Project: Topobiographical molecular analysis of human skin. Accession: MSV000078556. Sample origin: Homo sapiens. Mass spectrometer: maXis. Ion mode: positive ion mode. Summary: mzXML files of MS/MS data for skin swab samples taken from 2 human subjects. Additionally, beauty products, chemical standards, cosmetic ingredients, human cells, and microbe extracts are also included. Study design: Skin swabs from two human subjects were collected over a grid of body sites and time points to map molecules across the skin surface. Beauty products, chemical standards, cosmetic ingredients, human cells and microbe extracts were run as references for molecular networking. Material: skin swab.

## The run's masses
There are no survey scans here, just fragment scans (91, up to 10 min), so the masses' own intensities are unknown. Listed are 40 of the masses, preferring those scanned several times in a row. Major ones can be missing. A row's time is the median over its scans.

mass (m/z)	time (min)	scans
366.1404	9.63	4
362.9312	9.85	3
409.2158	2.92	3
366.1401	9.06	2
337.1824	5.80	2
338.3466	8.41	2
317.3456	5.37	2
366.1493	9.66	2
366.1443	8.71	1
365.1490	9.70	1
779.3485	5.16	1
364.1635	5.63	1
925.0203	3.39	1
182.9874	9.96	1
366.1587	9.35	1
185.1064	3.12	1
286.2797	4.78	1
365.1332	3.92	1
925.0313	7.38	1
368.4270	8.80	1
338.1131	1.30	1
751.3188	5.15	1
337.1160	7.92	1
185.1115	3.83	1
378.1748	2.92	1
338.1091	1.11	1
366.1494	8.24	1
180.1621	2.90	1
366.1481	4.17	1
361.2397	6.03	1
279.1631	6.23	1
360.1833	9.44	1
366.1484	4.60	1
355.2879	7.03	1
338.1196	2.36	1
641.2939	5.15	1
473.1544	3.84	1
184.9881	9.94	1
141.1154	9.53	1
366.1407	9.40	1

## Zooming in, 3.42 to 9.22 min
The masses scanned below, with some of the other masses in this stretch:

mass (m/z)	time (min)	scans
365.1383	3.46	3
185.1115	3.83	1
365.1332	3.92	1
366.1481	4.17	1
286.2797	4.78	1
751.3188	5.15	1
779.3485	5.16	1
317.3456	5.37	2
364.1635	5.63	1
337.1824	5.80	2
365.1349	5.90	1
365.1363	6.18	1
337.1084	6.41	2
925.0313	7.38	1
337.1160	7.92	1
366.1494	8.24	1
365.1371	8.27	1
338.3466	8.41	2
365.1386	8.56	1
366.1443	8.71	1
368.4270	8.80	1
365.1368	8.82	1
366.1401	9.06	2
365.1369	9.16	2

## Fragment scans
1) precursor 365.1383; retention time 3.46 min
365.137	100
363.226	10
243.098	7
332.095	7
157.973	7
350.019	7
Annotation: Ion formula probably C20H22NaO5+. Another ion of the same compound would help confirm this.

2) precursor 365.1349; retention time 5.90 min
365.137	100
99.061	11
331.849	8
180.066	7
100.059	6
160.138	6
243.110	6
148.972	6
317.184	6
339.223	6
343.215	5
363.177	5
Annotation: The ion is C20H22NaO5+. Another ion of the same compound would help confirm this.

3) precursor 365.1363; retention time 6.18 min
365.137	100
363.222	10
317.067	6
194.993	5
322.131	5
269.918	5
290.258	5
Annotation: The ion is C20H22NaO5+. Another ion of the same compound would help confirm this.

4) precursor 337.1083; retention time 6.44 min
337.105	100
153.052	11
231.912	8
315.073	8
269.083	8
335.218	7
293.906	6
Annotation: Ion formula probably C20H17O5+. Possibly formed in the source.

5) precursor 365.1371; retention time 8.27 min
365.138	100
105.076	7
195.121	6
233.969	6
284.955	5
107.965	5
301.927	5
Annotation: The ion is C20H22NaO5+. Another ion of the same compound would help confirm this.

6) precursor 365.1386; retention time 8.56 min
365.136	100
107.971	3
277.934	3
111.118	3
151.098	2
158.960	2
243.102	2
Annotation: The ion is C20H22NaO5+. Another ion of the same compound would help confirm this.

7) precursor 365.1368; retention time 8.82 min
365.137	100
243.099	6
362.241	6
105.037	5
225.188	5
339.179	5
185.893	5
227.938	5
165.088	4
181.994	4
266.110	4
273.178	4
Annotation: Ion formula probably C20H22NaO5+. A better scan would help confirm this.

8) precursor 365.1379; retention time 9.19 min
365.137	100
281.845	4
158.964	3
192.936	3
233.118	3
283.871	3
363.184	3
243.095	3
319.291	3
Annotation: Ion formula probably C20H22NaO5+. Another ion of the same compound would help confirm this.

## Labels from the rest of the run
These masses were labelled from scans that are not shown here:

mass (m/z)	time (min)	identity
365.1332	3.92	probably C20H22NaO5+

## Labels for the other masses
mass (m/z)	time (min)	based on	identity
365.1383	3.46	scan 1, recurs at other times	tentatively C20H22NaO5+ (perhaps background, or a peak's tail)
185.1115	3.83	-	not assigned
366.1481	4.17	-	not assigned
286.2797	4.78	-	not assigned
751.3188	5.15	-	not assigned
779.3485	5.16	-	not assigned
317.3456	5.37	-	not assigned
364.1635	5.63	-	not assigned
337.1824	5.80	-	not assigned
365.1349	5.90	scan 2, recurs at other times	probably C20H22NaO5+ (perhaps background, or a peak's tail)
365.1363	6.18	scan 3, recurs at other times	probably C20H22NaO5+ (perhaps background, or a peak's tail)
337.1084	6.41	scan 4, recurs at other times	tentatively C20H17O5+ (perhaps background, or a peak's tail)
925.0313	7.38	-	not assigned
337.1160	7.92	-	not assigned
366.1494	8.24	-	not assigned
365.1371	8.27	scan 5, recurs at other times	probably C20H22NaO5+ (perhaps background, or a peak's tail)
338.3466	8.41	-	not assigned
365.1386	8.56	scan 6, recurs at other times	probably C20H22NaO5+ (perhaps background, or a peak's tail)
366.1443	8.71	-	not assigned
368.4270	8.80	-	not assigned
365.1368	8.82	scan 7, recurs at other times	tentatively C20H22NaO5+ (perhaps background, or a peak's tail)
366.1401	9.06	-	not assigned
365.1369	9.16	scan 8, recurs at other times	tentatively C20H22NaO5+ (perhaps background, or a peak's tail)